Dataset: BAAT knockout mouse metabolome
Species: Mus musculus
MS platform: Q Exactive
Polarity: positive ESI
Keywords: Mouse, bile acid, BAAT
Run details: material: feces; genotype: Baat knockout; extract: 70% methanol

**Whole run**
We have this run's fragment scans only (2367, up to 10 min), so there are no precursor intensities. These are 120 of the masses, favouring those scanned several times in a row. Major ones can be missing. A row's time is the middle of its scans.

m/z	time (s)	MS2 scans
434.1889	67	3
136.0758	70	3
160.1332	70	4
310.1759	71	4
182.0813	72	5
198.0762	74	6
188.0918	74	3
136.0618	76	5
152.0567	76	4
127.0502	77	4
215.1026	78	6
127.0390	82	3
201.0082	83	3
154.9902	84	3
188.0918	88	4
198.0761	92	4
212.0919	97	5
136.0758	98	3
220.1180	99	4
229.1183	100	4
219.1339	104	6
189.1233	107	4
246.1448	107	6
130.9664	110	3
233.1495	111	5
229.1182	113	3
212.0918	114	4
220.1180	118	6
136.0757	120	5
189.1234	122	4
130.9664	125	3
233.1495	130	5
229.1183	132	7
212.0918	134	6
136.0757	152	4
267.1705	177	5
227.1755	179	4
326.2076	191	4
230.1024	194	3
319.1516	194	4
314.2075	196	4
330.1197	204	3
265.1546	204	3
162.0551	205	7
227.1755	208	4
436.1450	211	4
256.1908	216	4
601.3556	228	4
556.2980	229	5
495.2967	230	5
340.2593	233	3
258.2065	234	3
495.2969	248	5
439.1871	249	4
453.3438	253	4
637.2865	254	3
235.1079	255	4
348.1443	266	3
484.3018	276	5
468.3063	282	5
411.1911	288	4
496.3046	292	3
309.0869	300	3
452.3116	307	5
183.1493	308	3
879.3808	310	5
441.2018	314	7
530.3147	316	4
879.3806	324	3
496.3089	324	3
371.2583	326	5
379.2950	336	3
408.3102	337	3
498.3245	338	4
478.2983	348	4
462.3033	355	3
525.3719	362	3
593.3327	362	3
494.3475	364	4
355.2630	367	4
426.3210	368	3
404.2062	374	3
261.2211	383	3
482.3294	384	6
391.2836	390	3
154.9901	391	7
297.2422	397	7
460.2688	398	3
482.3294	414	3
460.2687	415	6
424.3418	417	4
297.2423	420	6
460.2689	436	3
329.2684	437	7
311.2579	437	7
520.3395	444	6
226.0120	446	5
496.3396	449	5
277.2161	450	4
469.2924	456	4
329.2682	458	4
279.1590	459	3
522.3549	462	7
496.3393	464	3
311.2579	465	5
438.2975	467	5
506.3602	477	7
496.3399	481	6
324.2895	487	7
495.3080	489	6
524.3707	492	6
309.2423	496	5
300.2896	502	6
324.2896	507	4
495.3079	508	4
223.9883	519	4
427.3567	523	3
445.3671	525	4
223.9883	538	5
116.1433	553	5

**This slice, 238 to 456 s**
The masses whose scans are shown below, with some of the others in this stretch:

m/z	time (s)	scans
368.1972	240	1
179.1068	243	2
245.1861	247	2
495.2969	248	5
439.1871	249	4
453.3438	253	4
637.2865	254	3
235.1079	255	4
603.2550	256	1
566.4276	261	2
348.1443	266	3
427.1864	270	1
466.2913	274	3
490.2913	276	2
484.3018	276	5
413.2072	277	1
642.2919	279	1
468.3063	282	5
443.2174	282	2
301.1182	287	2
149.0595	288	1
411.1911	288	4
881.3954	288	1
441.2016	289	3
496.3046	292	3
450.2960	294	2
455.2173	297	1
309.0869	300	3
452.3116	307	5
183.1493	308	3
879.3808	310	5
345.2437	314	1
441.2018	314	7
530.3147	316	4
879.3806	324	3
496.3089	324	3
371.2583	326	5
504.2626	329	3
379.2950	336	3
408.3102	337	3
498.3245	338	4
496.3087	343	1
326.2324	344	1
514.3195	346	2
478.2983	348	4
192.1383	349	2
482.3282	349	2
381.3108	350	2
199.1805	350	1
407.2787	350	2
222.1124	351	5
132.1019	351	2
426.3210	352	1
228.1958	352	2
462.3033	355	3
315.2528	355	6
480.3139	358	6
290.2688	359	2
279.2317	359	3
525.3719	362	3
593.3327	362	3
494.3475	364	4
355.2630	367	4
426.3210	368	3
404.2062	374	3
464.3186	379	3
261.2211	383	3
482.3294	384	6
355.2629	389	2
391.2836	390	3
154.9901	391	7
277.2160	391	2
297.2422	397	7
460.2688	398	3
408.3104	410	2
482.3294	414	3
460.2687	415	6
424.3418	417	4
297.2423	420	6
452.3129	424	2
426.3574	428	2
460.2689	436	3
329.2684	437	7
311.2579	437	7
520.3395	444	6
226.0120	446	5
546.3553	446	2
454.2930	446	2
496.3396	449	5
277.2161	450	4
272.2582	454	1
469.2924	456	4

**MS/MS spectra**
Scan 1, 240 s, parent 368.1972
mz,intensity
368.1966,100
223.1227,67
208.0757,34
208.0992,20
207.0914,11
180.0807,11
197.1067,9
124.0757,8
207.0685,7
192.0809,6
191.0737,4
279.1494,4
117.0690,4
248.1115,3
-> Composition C21H26N3O3+; not identified further. (p = 1.00). Class: Ergoline and derivatives.
Peak assignments:
- m/z 117.0690 C9H9+
- m/z 124.0757 C7H10NO+
- m/z 180.0807 C13H10N+ (loss of C8H16N2O3)
- m/z 192.0809 C14H10N+ (loss of C7H16N2O3)
- m/z 197.1067 C13H13N2+ (loss of C8H13NO3)
- m/z 207.0685 C14H9NO+•
- m/z 207.0914 C14H11N2+ (loss of C7H15NO3)
- m/z 208.0757 C14H10NO+ (loss of C7H16N2O2)
- m/z 208.0992 C14H12N2+•
- m/z 223.1227 C15H15N2+ (loss of C6H11NO3)
- m/z 279.1494 C18H19N2O+ (loss of C3H7NO2)
- m/z 368.1966 precursor

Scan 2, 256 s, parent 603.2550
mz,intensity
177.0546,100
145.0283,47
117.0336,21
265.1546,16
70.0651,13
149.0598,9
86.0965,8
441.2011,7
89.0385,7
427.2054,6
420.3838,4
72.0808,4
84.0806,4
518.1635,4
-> Ion C30H39N2O11+, likely [M+H]+ of C30H38N2O11; structure open. (p = 0.95).
Ranked candidates for C30H38N2O11 [M+H]+:
- 0.16 COc1cc(C=CC(=O)NCCCCNC(=O)C=Cc2ccc(OC3OC(CO)C(O)C(O)C3O)c(OC)c2)ccc1O (in silico)
- 0.84 not listed
Peak assignments:
- m/z 70.0651 C4H8N+
- m/z 86.0965 C5H12N+
- m/z 89.0385 C7H5+
- m/z 117.0336 C8H5O+
- m/z 145.0283 C9H5O2+
- m/z 149.0598 C9H9O2+
- m/z 177.0546 C10H9O3+
- m/z 265.1546 C14H21N2O3+
- m/z 441.2011 C24H29N2O6+ (loss of C6H10O5)

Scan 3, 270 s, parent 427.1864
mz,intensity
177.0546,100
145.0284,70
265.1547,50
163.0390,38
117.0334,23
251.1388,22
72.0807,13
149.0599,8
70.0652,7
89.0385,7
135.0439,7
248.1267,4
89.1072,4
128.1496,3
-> Ion C23H27N2O6+, likely [M+H]+ of C23H26N2O6; structure open. (p = 0.98).
Ranked candidates for C23H26N2O6 [M+H]+:
- 0.20 COc1cc(C=CC(=O)NCCCCNC(=O)C=Cc2ccc(O)c(O)c2)ccc1O (in silico)
- 0.80 not listed
Peak assignments:
- m/z 70.0652 C4H8N+
- m/z 72.0807 C4H10N+
- m/z 89.0385 C7H5+
- m/z 117.0334 C8H5O+
- m/z 135.0439 C8H7O2+
- m/z 145.0284 C9H5O2+
- m/z 149.0599 C9H9O2+
- m/z 163.0390 C9H7O3+
- m/z 177.0546 C10H9O3+
- m/z 251.1388 C13H19N2O3+ (loss of C10H8O3)
- m/z 265.1547 C14H21N2O3+ (loss of C9H6O3)

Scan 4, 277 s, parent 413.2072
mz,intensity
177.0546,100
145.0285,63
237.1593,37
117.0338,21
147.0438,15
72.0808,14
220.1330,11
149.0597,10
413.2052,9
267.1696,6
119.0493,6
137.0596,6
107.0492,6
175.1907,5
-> Ion C23H29N2O5+, likely [M+H]+ of C23H28N2O5; structure open. (p = 0.98). Class: Cinnamic acids and derivatives.
Ranked candidates for C23H28N2O5 [M+H]+:
- 0.16 COc1cc(C=CC(=O)NCCCCNC(=O)CCc2ccc(O)cc2)ccc1O (in silico)
- 0.84 not listed
Peak assignments:
- m/z 72.0808 C4H10N+
- m/z 107.0492 C7H7O+
- m/z 117.0338 C8H5O+
- m/z 119.0493 C8H7O+
- m/z 137.0596 C8H9O2+
- m/z 145.0285 C9H5O2+
- m/z 147.0438 C9H7O2+
- m/z 149.0597 C9H9O2+
- m/z 177.0546 C10H9O3+
- m/z 220.1330 C13H18NO2+ (loss of C10H11NO3)
- m/z 237.1593 C13H21N2O2+ (loss of C10H8O3)
- m/z 267.1696 C14H23N2O3+ (loss of C9H6O2)
- m/z 413.2052 precursor

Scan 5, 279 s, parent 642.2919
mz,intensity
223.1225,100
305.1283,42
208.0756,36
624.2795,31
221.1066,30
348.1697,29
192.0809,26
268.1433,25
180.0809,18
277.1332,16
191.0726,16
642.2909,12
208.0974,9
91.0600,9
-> Ion C35H40N5O7+, likely [M+H]+ of C35H39N5O7; structure open. (p = 0.96).
Peak assignments:
- m/z 180.0809 C13H10N+
- m/z 191.0726 C14H9N+•
- m/z 192.0809 C14H10N+
- m/z 208.0756 C14H10NO+
- m/z 208.0974 C11H14NO3+
- m/z 221.1066 C15H13N2+
- m/z 223.1225 C15H15N2+
- m/z 277.1332 C18H17N2O+
- m/z 305.1283 C19H17N2O2+
- m/z 348.1697 C21H22N3O2+
- m/z 624.2795 C35H38N5O6+ (loss of H2O)
- m/z 642.2909 precursor

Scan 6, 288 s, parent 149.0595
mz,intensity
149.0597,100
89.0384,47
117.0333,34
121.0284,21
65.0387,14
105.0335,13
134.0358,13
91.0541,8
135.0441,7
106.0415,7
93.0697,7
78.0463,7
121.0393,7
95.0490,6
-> Composition C9H9O2+; not identified further. (p = 1.00).
Peak assignments:
- m/z 65.0387 C5H5+ (loss of C4H4O2)
- m/z 78.0463 C6H6+•
- m/z 89.0384 C7H5+ (loss of C2H4O2)
- m/z 91.0541 C7H7+ (loss of C2H2O2)
- m/z 93.0697 C7H9+ (loss of C2O2)
- m/z 95.0490 C6H7O+ (loss of C3H2O)
- m/z 105.0335 C7H5O+ (loss of C2H4O)
- m/z 106.0415 C7H6O+•
- m/z 117.0333 C8H5O+ (loss of CH4O)
- m/z 121.0284 C7H5O2+ (loss of C2H4)
- m/z 134.0358 C8H6O2+•
- m/z 135.0441 C8H7O2+ (loss of CH2)
- m/z 149.0597 precursor

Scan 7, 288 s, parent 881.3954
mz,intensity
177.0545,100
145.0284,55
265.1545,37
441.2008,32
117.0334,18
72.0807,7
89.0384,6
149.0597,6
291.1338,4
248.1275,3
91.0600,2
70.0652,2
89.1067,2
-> Composition C48H57N4O12+; not identified further. (p = 0.97).
Peak assignments:
- m/z 72.0807 C4H10N+
- m/z 89.0384 C7H5+
- m/z 117.0334 C8H5O+
- m/z 145.0284 C9H5O2+
- m/z 149.0597 C9H9O2+
- m/z 177.0545 C10H9O3+
- m/z 265.1545 C14H21N2O3+
- m/z 441.2008 C24H29N2O6+

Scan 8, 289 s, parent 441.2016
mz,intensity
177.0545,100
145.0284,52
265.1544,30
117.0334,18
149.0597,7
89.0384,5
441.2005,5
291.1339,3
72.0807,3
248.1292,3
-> Tentative: Diferuloyl putrescine (C24H28N2O6, [M+H]+), C(=CC(=O)NCCCCNC(=O)C=Cc1ccc(O)c(OC)c1)c1ccc(O)c(OC)c1, or a close isomer.
Peak assignments:
- m/z 117.0334 C8H5O+
- m/z 145.0284 C9H5O2+
- m/z 149.0597 C9H9O2+
- m/z 177.0545 C10H9O3+
- m/z 265.1544 C14H21N2O3+ (loss of C10H8O3)
- m/z 291.1339 C15H19N2O4+ (loss of C9H10O2)
- m/z 441.2005 precursor

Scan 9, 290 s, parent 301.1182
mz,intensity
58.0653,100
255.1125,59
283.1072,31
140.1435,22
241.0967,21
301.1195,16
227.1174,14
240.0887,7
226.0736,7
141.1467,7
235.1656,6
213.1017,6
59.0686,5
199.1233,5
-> Tentative composition C16H17N2O4+. May be an in-source fragment. (p = 0.89).
Peak assignments:
- m/z 58.0653 C3H8N+
- m/z 199.1233 C13H15N2+ (loss of C3H2O4)
- m/z 213.1017 C13H13N2O+ (loss of C3H4O3)
- m/z 227.1174 C14H15N2O+ (loss of C2H2O3)
- m/z 241.0967 C14H13N2O2+ (loss of C2H4O2)
- m/z 255.1125 C15H15N2O2+ (loss of CH2O2)
- m/z 283.1072 C16H15N2O3+ (loss of H2O)
- m/z 301.1195 precursor

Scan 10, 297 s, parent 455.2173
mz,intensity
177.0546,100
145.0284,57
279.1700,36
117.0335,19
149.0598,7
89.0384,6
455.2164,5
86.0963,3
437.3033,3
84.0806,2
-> Ion C25H31N2O6+, likely [M+H]+ of C25H30N2O6; structure open. (p = 0.97).
Ranked candidates for C25H30N2O6 [M+H]+:
- 0.21 COc1cc(C=CC(=O)NCCCCCNC(=O)C=Cc2ccc(O)c(OC)c2)ccc1O (in silico)
- 0.79 not listed
Peak assignments:
- m/z 89.0384 C7H5+
- m/z 117.0335 C8H5O+
- m/z 145.0284 C9H5O2+
- m/z 149.0598 C9H9O2+
- m/z 177.0546 C10H9O3+
- m/z 279.1700 C15H23N2O3+ (loss of C10H8O3)
- m/z 455.2164 precursor

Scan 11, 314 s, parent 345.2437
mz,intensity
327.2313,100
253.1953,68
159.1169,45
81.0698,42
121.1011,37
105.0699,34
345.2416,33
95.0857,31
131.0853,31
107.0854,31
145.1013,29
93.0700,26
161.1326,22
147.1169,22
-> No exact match. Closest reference: Deoxycholic acid, CC(CCC(=O)O)C1CCC2C3CCC4CC(O)CCC4(C)C3CC(O)C12C ([M+H-H2O]+ 375.2894), shifted by -30.0470 (-C2H6). Ion formula C22H33O3+. The scaffold is a hypothesis.
Peak assignments:
- m/z 81.0698 C6H9+
- m/z 93.0700 C7H9+
- m/z 95.0857 C7H11+
- m/z 105.0699 C8H9+
- m/z 107.0854 C8H11+
- m/z 121.1011 C9H13+
- m/z 131.0853 C10H11+
- m/z 145.1013 C11H13+
- m/z 147.1169 C11H15+ (loss of C11H18O3)
- m/z 159.1169 C12H15+ (loss of C10H18O3)
- m/z 161.1326 C12H17+ (loss of C10H16O3)
- m/z 327.2313 C22H31O2+ (loss of H2O)
- m/z 345.2416 precursor

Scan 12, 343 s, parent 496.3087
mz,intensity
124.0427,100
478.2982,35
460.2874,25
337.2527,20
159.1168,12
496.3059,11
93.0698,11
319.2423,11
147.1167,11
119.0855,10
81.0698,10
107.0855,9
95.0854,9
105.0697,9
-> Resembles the [M+H-H2O]+ spectrum of taurohyocholic acid (CC(CCC(=O)NCCS(=O)(=O)O)C1CCC2C3C(O)C(O)C4CC(O)CCC4(C)C3CCC12C, m/z 498.2884); the precursor differs by +CH2 -O. Ion formula C27H46NO5S+. The scaffold is a hypothesis.
Peak assignments:
- m/z 81.0698 C6H9+
- m/z 93.0698 C7H9+
- m/z 95.0854 C7H11+
- m/z 105.0697 C8H9+
- m/z 107.0855 C8H11+
- m/z 119.0855 C9H11+
- m/z 124.0427 C3H10NO2S+
- m/z 147.1167 C11H15+
- m/z 159.1168 C12H15+
- m/z 319.2423 C24H31+
- m/z 337.2527 C24H33O+
- m/z 496.3059 precursor

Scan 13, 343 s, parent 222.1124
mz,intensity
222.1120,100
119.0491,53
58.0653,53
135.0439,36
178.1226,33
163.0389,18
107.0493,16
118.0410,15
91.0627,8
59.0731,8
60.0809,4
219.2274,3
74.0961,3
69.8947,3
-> Composition C12H16NO3+; not identified further. (p = 1.00).
Peak assignments:
- m/z 58.0653 C3H8N+ (loss of C9H8O3)
- m/z 60.0809 C3H10N+ (loss of C9H6O3)
- m/z 74.0961 C4H12N+ (loss of C8H4O3)
- m/z 107.0493 C7H7O+ (loss of C5H9NO2)
- m/z 118.0410 C8H6O+•
- m/z 119.0491 C8H7O+ (loss of C4H9NO2)
- m/z 135.0439 C8H7O2+ (loss of C4H9NO)
- m/z 163.0389 C9H7O3+ (loss of C3H9N)
- m/z 178.1226 C11H16NO+ (loss of CO2)
- m/z 222.1120 precursor

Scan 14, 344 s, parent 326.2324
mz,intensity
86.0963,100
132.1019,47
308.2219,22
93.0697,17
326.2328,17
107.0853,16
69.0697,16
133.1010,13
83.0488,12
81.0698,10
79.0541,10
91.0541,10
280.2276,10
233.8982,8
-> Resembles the [M+H]+ spectrum of FA 10:1 amide of leucine (m/z 284.2220); the precursor differs by +C2H2O. That gives C18H31NO4 ([M+H]+). The link is tentative.
Peak assignments:
- m/z 69.0697 C5H9+
- m/z 79.0541 C6H7+
- m/z 81.0698 C6H9+
- m/z 86.0963 C5H12N+
- m/z 93.0697 C7H9+
- m/z 107.0853 C8H11+
- m/z 132.1019 C6H14NO2+ (loss of C12H18O2)
- m/z 280.2276 C17H30NO2+ (loss of CH2O2)
- m/z 308.2219 C18H30NO3+ (loss of H2O)
- m/z 326.2328 precursor

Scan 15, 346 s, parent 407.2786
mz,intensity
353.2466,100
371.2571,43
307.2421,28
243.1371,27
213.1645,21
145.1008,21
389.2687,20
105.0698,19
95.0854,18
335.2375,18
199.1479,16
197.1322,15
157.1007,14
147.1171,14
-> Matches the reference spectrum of 3-alpha-7-beta-12-keto. Formula C24H38O5, ion [M+H]+, structure CC(CCC(=O)O)C1CCC2C3C(O)CC4CC(O)CCC4(C)C3CC(=O)C12C.
Peak assignments:
- m/z 95.0854 C7H11+
- m/z 105.0698 C8H9+
- m/z 145.1008 C11H13+
- m/z 147.1171 C11H15+
- m/z 157.1007 C12H13+
- m/z 197.1322 C15H17+
- m/z 199.1479 C15H19+
- m/z 213.1645 C16H21+ (loss of C8H18O5)
- m/z 307.2421 C23H31+
- m/z 335.2375 C24H31O+
- m/z 353.2466 C24H33O2+ (loss of 3 H2O)
- m/z 371.2571 C24H35O3+ (loss of 2 H2O)
- m/z 389.2687 C24H37O4+ (loss of H2O)

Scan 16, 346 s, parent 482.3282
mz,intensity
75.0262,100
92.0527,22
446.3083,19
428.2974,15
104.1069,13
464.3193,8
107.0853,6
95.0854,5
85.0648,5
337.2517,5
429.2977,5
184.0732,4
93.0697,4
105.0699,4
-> Ion C27H48NO4S+, likely [M+H]+ of C27H47NO4S; structure open. (p = 0.94).
Ranked candidates for C27H47NO4S [M+H]+:
- 0.45 CSCCNC(=O)CCC(C)C1CCC2C3C(O)CC4CC(O)CCC4(C)C3CC(O)C12C
- 0.14 CSCCNC(=O)CCC(C)C1CCC2C3C(O)C(O)C4CC(O)CCC4(C)C3CCC12C
- 0.03 CSCCNC(=O)CCC(C)C1C(O)CC2C3C(O)CC4CC(O)CCC4(C)C3CCC21C (in silico)
- 0.38 not listed
Peak assignments:
- m/z 75.0262 C3H7S+
- m/z 85.0648 C5H9O+
- m/z 92.0527 C3H10NS+
- m/z 93.0697 C7H9+
- m/z 95.0854 C7H11+
- m/z 104.1069 C5H14NO+
- m/z 105.0699 C8H9+
- m/z 107.0853 C8H11+
- m/z 337.2517 C24H33O+
- m/z 428.2974 C27H42NOS+ (loss of 3 H2O)
- m/z 446.3083 C27H44NO2S+ (loss of 2 H2O)
- m/z 464.3193 C27H46NO3S+ (loss of H2O)

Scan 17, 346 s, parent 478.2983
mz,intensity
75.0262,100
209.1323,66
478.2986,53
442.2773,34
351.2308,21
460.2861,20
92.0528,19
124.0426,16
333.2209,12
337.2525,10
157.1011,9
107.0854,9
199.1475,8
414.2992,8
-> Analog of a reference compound (CSCCNC1CCC2(C)C(C1)CC(O)C1C2CC(O)C2(C)C(C(C)CCC(=O)O)CCC12); mass difference -4.0313, -H4. That gives C27H43NO4S ([M+H]+). Probably four fewer hydrogens (two more double bonds or rings); the site is not known. The link is tentative.
Peak assignments:
- m/z 75.0262 C3H7S+
- m/z 92.0528 C3H10NS+
- m/z 107.0854 C8H11+
- m/z 157.1011 C12H13+
- m/z 199.1475 C15H19+
- m/z 209.1323 C16H17+
- m/z 333.2209 C24H29O+
- m/z 337.2525 C24H33O+
- m/z 351.2308 C24H31O2+
- m/z 442.2773 C27H40NO2S+ (loss of 2 H2O)
- m/z 478.2986 precursor

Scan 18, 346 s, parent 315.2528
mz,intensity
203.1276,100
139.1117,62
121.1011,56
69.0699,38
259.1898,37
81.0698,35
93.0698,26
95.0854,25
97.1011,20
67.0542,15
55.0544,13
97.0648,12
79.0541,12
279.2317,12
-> Best structure, with high confidence: Dibutyl sebacate, CCCCOC(=O)CCCCCCCCC(=O)OCCCC (C18H34O4, [M+H]+). (p = 0.90).
Ranked candidates for C18H34O4 [M+H]+:
- 0.90 Dibutyl sebacate, CCCCOC(=O)CCCCCCCCC(=O)OCCCC
- 0.10 not listed
Peak assignments:
- m/z 55.0544 C4H7+
- m/z 67.0542 C5H7+
- m/z 69.0699 C5H9+
- m/z 79.0541 C6H7+
- m/z 81.0698 C6H9+
- m/z 93.0698 C7H9+
- m/z 95.0854 C7H11+
- m/z 97.0648 C6H9O+
- m/z 97.1011 C7H13+
- m/z 121.1011 C9H13+
- m/z 139.1117 C9H15O+ (loss of C9H20O3)
- m/z 203.1276 C10H19O4+ (loss of C8H16)
- m/z 259.1898 C14H27O4+ (piece *OC(=O)CCCCCCCCC(=O)OCCCC)
- m/z 279.2317 C18H31O2+ (loss of 2 H2O)

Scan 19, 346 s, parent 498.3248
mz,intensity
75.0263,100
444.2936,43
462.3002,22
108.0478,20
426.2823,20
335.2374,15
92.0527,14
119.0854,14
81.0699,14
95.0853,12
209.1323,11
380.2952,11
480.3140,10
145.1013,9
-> Ion C27H48NO5S+, likely [M+H]+ of C27H47NO5S; structure open. (p = 0.96). Class: Steroids and steroid derivatives.
Ranked candidates for C27H47NO5S [M+H]+:
- 0.12 CSCCNC(=O)CCC(C)C1CCC2C3C(O)C(O)C4CC(O)CCC4(C)C3CC(O)C12C (in silico)
- 0.04 CSCCNC(=O)CCC(C)C1CCC2C3C(O)CC4(O)CC(O)CCC4(C)C3CC(O)C12C (in silico)
- 0.84 not listed
Peak assignments:
- m/z 75.0263 C3H7S+
- m/z 81.0699 C6H9+
- m/z 92.0527 C3H10NS+
- m/z 95.0853 C7H11+
- m/z 108.0478 C3H10NOS+
- m/z 119.0854 C9H11+
- m/z 145.1013 C11H13+
- m/z 209.1323 C16H17+
- m/z 335.2374 C24H31O+
- m/z 380.2952 C26H38NO+
- m/z 426.2823 C27H40NOS+
- m/z 444.2936 C27H42NO2S+ (loss of 3 H2O)
- m/z 480.3140 C27H46NO4S+ (loss of H2O)

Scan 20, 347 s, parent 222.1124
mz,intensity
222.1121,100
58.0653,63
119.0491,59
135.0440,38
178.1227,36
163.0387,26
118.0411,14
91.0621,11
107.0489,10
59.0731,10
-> Composition C12H16NO3+; not identified further. (p = 1.00).
Peak assignments:
- m/z 58.0653 C3H8N+ (loss of C9H8O3)
- m/z 107.0489 C7H7O+ (loss of C5H9NO2)
- m/z 118.0411 C8H6O+•
- m/z 119.0491 C8H7O+ (loss of C4H9NO2)
- m/z 135.0440 C8H7O2+ (loss of C4H9NO)
- m/z 163.0387 C9H7O3+ (loss of C3H9N)
- m/z 178.1227 C11H16NO+ (loss of CO2)
- m/z 222.1121 precursor

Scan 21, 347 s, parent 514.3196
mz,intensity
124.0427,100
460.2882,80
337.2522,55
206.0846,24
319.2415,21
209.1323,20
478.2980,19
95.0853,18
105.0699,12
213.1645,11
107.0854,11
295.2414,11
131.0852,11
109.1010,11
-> Ion C27H48NO6S+, likely [M+H]+ of C27H47NO6S; structure open. (p = 0.95). Class: Steroids and steroid derivatives.
Ranked candidates for C27H47NO6S [M+H]+:
- 0.45 CC(CCC(=O)NCCS(C)(=O)=O)C1CCC2C3C(O)CC4CC(O)CCC4(C)C3CC(O)C12C
- 0.04 CC(CCC(=O)NCCS(C)(=O)=O)C1CCC2C3C(O)C(O)C4CC(O)CCC4(C)C3CCC12C (in silico)
- 0.51 not listed
Peak assignments:
- m/z 95.0853 C7H11+
- m/z 105.0699 C8H9+
- m/z 107.0854 C8H11+
- m/z 109.1010 C8H13+
- m/z 124.0427 C3H10NO2S+
- m/z 131.0852 C10H11+
- m/z 206.0846 C8H16NO3S+
- m/z 209.1323 C16H17+
- m/z 213.1645 C16H21+
- m/z 319.2415 C24H31+
- m/z 337.2522 C24H33O+
- m/z 460.2882 C27H42NO3S+ (loss of 3 H2O)
- m/z 478.2980 C27H44NO4S+ (loss of 2 H2O)

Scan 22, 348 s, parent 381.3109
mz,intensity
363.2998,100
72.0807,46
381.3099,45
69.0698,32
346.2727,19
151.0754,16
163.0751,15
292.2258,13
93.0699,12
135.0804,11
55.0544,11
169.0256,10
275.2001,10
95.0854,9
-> Tentative composition C22H41N2O3+. (p = 0.56).
Peak assignments:
- m/z 55.0544 C4H7+
- m/z 69.0698 C5H9+
- m/z 72.0807 C4H10N+
- m/z 93.0699 C7H9+
- m/z 95.0854 C7H11+
- m/z 135.0804 C9H11O+
- m/z 151.0754 C9H11O2+
- m/z 163.0751 C10H11O2+
- m/z 346.2727 C22H36NO2+ (loss of H2O + NH3)
- m/z 363.2998 C22H39N2O2+ (loss of H2O)
- m/z 381.3099 precursor

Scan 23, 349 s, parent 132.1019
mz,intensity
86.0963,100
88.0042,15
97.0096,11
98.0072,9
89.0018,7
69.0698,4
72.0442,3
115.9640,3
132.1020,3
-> Ion C6H14NO2+, likely [M+H]+ of C6H13NO2; structure open. (p = 1.00).
Ranked candidates for C6H13NO2 [M+H]+:
- 0.13 Leucine, CC(C)CC(N)C(=O)O
- 0.06 Isoleucine, CCC(C)C(N)C(=O)O
- 0.04 Norleucine, CCCCC(N)C(=O)O
- 0.77 not listed
Peak assignments:
- m/z 69.0698 C5H9+ (loss of CH5NO2)
- m/z 86.0963 C5H12N+ (loss of CH2O2)
- m/z 132.1020 precursor

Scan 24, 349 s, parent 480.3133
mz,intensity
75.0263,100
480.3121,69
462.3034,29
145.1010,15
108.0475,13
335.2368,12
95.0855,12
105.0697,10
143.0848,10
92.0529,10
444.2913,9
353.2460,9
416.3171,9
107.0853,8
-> Ion C27H46NO4S+, likely [M+H]+ of C27H45NO4S; structure open. (p = 0.91). Class: Steroids and steroid derivatives.
Ranked candidates for C27H45NO4S [M+H]+:
- 0.14 CSCCNC(=O)CCC(C)C1CCC2C3C(O)CC4CC(O)CCC4(C)C3CC(=O)C12C (in silico)
- 0.86 not listed
Peak assignments:
- m/z 75.0263 C3H7S+
- m/z 92.0529 C3H10NS+
- m/z 95.0855 C7H11+
- m/z 105.0697 C8H9+
- m/z 107.0853 C8H11+
- m/z 108.0475 C3H10NOS+
- m/z 143.0848 C11H11+
- m/z 145.1010 C11H13+
- m/z 335.2368 C24H31O+
- m/z 416.3171 C26H42NO3+ (loss of CH4OS)
- m/z 462.3034 C27H44NO3S+ (loss of H2O)
- m/z 480.3121 precursor

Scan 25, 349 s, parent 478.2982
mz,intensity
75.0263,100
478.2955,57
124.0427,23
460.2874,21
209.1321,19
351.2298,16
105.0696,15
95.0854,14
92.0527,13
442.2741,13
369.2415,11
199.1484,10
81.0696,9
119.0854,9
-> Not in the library, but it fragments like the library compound (CSCCNC1CCC2(C)C(C1)CC(O)C1C2CC(O)C2(C)C(C(C)CCC(=O)O)CCC12) offset by -4.0313 = -H4. Likely C27H43NO4S, observed as [M+H]+. Treat the relationship as a lead only.
Peak assignments:
- m/z 75.0263 C3H7S+
- m/z 81.0696 C6H9+
- m/z 92.0527 C3H10NS+
- m/z 95.0854 C7H11+
- m/z 105.0696 C8H9+
- m/z 119.0854 C9H11+
- m/z 199.1484 C15H19+
- m/z 209.1321 C16H17+
- m/z 460.2874 C27H42NO3S+ (loss of H2O)
- m/z 478.2955 precursor

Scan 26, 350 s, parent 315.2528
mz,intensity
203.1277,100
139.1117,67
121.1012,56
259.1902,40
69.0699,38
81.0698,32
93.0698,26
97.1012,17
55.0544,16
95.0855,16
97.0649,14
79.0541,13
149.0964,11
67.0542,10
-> C18H34O4, seen as [M+H]+. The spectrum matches Dibutyl sebacate, CCCCOC(=O)CCCCCCCCC(=O)OCCCC (MSI level 2).
Peak assignments:
- m/z 55.0544 C4H7+
- m/z 67.0542 C5H7+
- m/z 69.0699 C5H9+
- m/z 79.0541 C6H7+
- m/z 81.0698 C6H9+
- m/z 93.0698 C7H9+
- m/z 95.0855 C7H11+
- m/z 97.0649 C6H9O+
- m/z 97.1012 C7H13+
- m/z 121.1012 C9H13+
- m/z 139.1117 C9H15O+ (loss of C9H20O3)
- m/z 149.0964 C10H13O+
- m/z 203.1277 C10H19O4+ (loss of C8H16)
- m/z 259.1902 C14H27O4+ (piece *OC(=O)CCCCCCCCC(=O)OCCCC)

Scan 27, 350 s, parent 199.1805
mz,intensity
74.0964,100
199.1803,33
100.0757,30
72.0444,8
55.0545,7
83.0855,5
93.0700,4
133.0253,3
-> Ion C11H23N2O+, likely [M+H]+ of C11H22N2O; structure open. (p = 0.96).
Ranked candidates for C11H22N2O [M+H]+:
- 0.20 3-cyclohexyl-1,1-diethylurea, CCN(CC)C(=O)NC1CCCCC1
- 0.80 not listed
Peak assignments:
- m/z 55.0545 C4H7+ (loss of C7H16N2O)
- m/z 72.0444 C3H6NO+ (loss of C8H17N)
- m/z 74.0964 C4H12N+ (loss of C7H11NO)
- m/z 83.0855 C6H11+ (loss of C5H12N2O)
- m/z 100.0757 C5H10NO+ (loss of C6H13N)
- m/z 199.1803 precursor

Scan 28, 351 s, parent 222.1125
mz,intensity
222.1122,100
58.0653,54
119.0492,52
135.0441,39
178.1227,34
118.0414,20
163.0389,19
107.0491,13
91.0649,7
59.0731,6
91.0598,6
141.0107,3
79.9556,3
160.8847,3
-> Composition C12H16NO3+; not identified further. (p = 1.00).
Peak assignments:
- m/z 58.0653 C3H8N+ (loss of C9H8O3)
- m/z 107.0491 C7H7O+ (loss of C5H9NO2)
- m/z 118.0414 C8H6O+•
- m/z 119.0492 C8H7O+ (loss of C4H9NO2)
- m/z 135.0441 C8H7O2+ (loss of C4H9NO)
- m/z 163.0389 C9H7O3+ (loss of C3H9N)
- m/z 178.1227 C11H16NO+ (loss of CO2)
- m/z 222.1122 precursor

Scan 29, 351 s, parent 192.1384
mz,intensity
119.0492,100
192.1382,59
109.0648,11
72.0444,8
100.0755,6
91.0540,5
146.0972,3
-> [M+H]+, C12H17NO, CCN(CC)C(=O)c1cccc(C)c1, DEET [level 2].
Peak assignments:
- m/z 72.0444 C3H6NO+ (loss of C9H12)
- m/z 91.0540 C7H7+ (piece *c1cccc(C)c1)
- m/z 100.0755 C5H10NO+ (piece *C(=O)N(CC)CC)
- m/z 109.0648 C7H9O+ (loss of C5H9N)
- m/z 119.0492 C8H7O+ (piece *C(=O)c1cccc(C)c1)
- m/z 192.1382 precursor

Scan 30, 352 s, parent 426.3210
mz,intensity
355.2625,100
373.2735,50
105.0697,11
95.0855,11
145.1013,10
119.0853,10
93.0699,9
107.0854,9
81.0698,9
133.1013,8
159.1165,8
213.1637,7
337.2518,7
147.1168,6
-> [M+NH4]+ of cholic acid (C24H40O5); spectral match. CC12C(O)CC3C(C(O)CC4CC(O)CCC43C)C1CCC2C(C)CCC(=O)O.
Peak assignments:
- m/z 81.0698 C6H9+
- m/z 93.0699 C7H9+
- m/z 95.0855 C7H11+
- m/z 105.0697 C8H9+
- m/z 107.0854 C8H11+
- m/z 119.0853 C9H11+
- m/z 133.1013 C10H13+
- m/z 145.1013 C11H13+
- m/z 147.1168 C11H15+
- m/z 159.1165 C12H15+
- m/z 213.1637 C16H21+
- m/z 337.2518 C24H33O+
- m/z 355.2625 C24H35O2+
- m/z 373.2735 C24H37O3+ (loss of 2 H2O + NH3)

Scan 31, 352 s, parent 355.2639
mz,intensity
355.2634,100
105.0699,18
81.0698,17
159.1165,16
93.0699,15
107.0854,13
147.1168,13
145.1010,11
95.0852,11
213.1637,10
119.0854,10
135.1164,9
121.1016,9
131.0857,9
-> Composition C24H35O2+; not identified further. May be an in-source fragment. (p = 1.00).
Peak assignments:
- m/z 81.0698 C6H9+
- m/z 93.0699 C7H9+
- m/z 95.0852 C7H11+
- m/z 105.0699 C8H9+
- m/z 107.0854 C8H11+
- m/z 119.0854 C9H11+
- m/z 121.1016 C9H13+
- m/z 131.0857 C10H11+
- m/z 135.1164 C10H15+
- m/z 145.1010 C11H13+
- m/z 147.1168 C11H15+
- m/z 159.1165 C12H15+ (loss of C12H20O2)
- m/z 213.1637 C16H21+ (loss of C8H14O2)
- m/z 355.2634 precursor

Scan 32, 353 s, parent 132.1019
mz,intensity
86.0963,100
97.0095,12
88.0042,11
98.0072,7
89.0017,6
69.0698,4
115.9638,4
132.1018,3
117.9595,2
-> Ion C6H14NO2+, likely [M+H]+ of C6H13NO2; structure open. (p = 1.00).
Ranked candidates for C6H13NO2 [M+H]+:
- 0.13 Leucine, CC(C)CC(N)C(=O)O
- 0.06 Isoleucine, CCC(C)C(N)C(=O)O
- 0.04 Norleucine, CCCCC(N)C(=O)O
- 0.77 not listed
Peak assignments:
- m/z 69.0698 C5H9+ (loss of CH5NO2)
- m/z 86.0963 C5H12N+ (loss of CH2O2)
- m/z 132.1018 precursor

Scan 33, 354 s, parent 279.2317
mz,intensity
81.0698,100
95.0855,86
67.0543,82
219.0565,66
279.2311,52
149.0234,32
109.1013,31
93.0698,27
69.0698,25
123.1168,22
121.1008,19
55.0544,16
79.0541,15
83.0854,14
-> Composition C18H31O2+; not identified further. (p = 1.00).
Peak assignments:
- m/z 55.0544 C4H7+
- m/z 67.0543 C5H7+
- m/z 69.0698 C5H9+
- m/z 79.0541 C6H7+
- m/z 81.0698 C6H9+ (loss of C12H22O2)
- m/z 83.0854 C6H11+ (loss of C12H20O2)
- m/z 93.0698 C7H9+ (loss of C11H22O2)
- m/z 95.0855 C7H11+ (loss of C11H20O2)
- m/z 109.1013 C8H13+ (loss of C10H18O2)
- m/z 121.1008 C9H13+ (loss of C9H18O2)
- m/z 123.1168 C9H15+ (loss of C9H16O2)
- m/z 279.2311 precursor

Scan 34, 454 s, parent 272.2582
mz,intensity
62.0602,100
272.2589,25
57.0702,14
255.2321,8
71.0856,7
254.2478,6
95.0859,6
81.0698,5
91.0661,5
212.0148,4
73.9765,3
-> [M+H]+ of NAE 14:0, C16H33NO2 (rule-based lipid annotation).
Peak assignments:
- m/z 57.0702 C4H9+
- m/z 62.0602 C2H8NO+
- m/z 71.0856 C5H11+
- m/z 81.0698 C6H9+
- m/z 95.0859 C7H11+
- m/z 254.2478 C16H32NO+ (loss of H2O)
- m/z 255.2321 C16H31O2+ (loss of NH3)
- m/z 272.2589 precursor

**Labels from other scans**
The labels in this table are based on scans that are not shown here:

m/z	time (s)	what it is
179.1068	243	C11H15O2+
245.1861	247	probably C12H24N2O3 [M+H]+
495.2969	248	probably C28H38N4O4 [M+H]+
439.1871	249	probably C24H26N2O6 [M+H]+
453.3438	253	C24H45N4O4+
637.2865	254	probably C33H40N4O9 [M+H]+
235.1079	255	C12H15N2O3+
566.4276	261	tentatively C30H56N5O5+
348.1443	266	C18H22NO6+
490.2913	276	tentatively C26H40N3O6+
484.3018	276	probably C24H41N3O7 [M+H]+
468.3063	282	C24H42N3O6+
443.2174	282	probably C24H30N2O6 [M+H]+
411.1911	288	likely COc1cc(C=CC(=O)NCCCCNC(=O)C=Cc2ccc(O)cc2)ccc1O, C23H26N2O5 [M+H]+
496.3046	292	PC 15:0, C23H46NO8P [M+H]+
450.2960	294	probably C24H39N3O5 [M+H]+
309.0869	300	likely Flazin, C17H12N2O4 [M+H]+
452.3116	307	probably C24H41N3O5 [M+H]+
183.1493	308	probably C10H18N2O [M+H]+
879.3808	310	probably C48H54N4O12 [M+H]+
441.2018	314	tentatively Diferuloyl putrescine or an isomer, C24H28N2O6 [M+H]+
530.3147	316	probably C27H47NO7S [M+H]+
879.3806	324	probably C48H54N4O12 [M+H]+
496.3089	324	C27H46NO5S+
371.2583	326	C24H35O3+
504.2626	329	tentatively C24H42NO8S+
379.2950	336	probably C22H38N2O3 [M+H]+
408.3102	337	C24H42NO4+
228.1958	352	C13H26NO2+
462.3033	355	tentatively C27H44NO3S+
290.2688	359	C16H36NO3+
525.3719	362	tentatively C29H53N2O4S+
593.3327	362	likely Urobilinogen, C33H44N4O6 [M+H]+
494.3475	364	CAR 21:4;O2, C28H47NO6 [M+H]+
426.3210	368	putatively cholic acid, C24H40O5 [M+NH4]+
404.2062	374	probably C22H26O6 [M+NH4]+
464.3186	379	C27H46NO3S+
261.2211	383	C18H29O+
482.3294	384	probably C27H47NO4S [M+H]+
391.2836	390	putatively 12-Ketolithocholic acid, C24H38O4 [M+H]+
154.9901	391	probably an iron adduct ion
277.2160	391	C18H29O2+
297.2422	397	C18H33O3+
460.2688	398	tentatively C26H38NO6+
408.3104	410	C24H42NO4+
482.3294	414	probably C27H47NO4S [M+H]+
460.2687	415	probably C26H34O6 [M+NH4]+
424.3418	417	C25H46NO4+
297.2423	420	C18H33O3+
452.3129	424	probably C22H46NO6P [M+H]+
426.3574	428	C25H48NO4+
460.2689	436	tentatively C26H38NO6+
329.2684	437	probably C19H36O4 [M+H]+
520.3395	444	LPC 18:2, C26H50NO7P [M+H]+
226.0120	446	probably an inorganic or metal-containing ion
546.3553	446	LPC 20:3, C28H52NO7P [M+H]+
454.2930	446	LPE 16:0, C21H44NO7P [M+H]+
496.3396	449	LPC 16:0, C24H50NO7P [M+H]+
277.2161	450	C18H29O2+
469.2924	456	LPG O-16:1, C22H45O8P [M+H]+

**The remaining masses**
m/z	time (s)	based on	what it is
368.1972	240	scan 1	C21H26N3O3+
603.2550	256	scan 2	probably C30H38N2O11 [M+H]+
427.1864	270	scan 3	probably C23H26N2O6 [M+H]+
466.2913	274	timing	probably [M+H-H2O]+ of the molecule that gives 484.3018 (C24H41N3O7)
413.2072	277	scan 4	probably C23H28N2O5 [M+H]+
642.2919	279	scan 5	probably C35H39N5O7 [M+H]+
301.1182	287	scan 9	tentatively C16H17N2O4+
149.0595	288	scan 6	C9H9O2+
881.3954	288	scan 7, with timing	probably [2M+H]+ of the molecule that gives 441.2016 (tentatively Diferuloyl putrescine or an isomer)
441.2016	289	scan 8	tentatively Diferuloyl putrescine or an isomer, C24H28N2O6 [M+H]+
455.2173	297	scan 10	probably C25H30N2O6 [M+H]+
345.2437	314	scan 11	C22H33O3+
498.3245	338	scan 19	probably C27H47NO5S [M+H]+
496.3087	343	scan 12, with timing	probably [M+H-H2O]+ of the molecule that gives 514.3195 (C27H47NO6S)
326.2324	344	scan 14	probably C18H31NO4 [M+H]+
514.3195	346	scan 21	probably C27H47NO6S [M+H]+
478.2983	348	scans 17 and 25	probably C27H43NO4S [M+H]+
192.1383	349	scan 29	putatively DEET, C12H17NO [M+H]+
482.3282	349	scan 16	probably C27H47NO4S [M+H]+
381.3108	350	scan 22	tentatively C22H41N2O3+
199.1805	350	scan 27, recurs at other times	probably C11H22N2O [M+H]+ (perhaps background, or a peak's tail)
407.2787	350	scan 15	putatively 3-alpha-7-beta-12-keto, C24H38O5 [M+H]+
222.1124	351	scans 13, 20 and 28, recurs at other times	C12H16NO3+ (perhaps background, or a peak's tail)
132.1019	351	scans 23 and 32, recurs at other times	probably C6H13NO2 [M+H]+ (perhaps background, or a peak's tail)
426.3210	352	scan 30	putatively cholic acid, C24H40O5 [M+NH4]+
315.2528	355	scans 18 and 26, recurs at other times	Dibutyl sebacate, C18H34O4 [M+H]+, usually a lab contaminant (perhaps background, or a peak's tail)
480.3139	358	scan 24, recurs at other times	probably C27H45NO4S [M+H]+ (perhaps background, or a peak's tail)
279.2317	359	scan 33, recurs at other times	C18H31O2+ (perhaps background, or a peak's tail)
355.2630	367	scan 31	C24H35O2+
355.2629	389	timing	probably [M+H-2H2O]+ of the molecule that gives 391.2836 (putatively 12-Ketolithocholic acid)
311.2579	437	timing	probably [M+H-H2O]+ of the molecule that gives 329.2684 (C19H36O4)
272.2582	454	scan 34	NAE 14:0, C16H33NO2 [M+H]+

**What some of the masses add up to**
- At 276 s, 2 masses probably come from one molecule, C24H41N3O7: 484.3018 [M+H]+ and 466.2913 [M+H-H2O]+.
- At 289 s, 2 masses probably come from one molecule, tentatively Diferuloyl putrescine or an isomer (C24H28N2O6): 441.2016 [M+H]+ and 881.3954 [2M+H]+.
- At 346 s, 2 masses probably come from one molecule, C27H47NO6S: 514.3195 [M+H]+ and 496.3087 [M+H-H2O]+.
- At 390 s, 2 masses probably come from one molecule, putatively 12-Ketolithocholic acid (C24H38O4): 391.2836 [M+H]+ and 355.2629 [M+H-2H2O]+.
- At 437 s, 2 masses probably come from one molecule, C19H36O4: 329.2684 [M+H]+ and 311.2579 [M+H-H2O]+.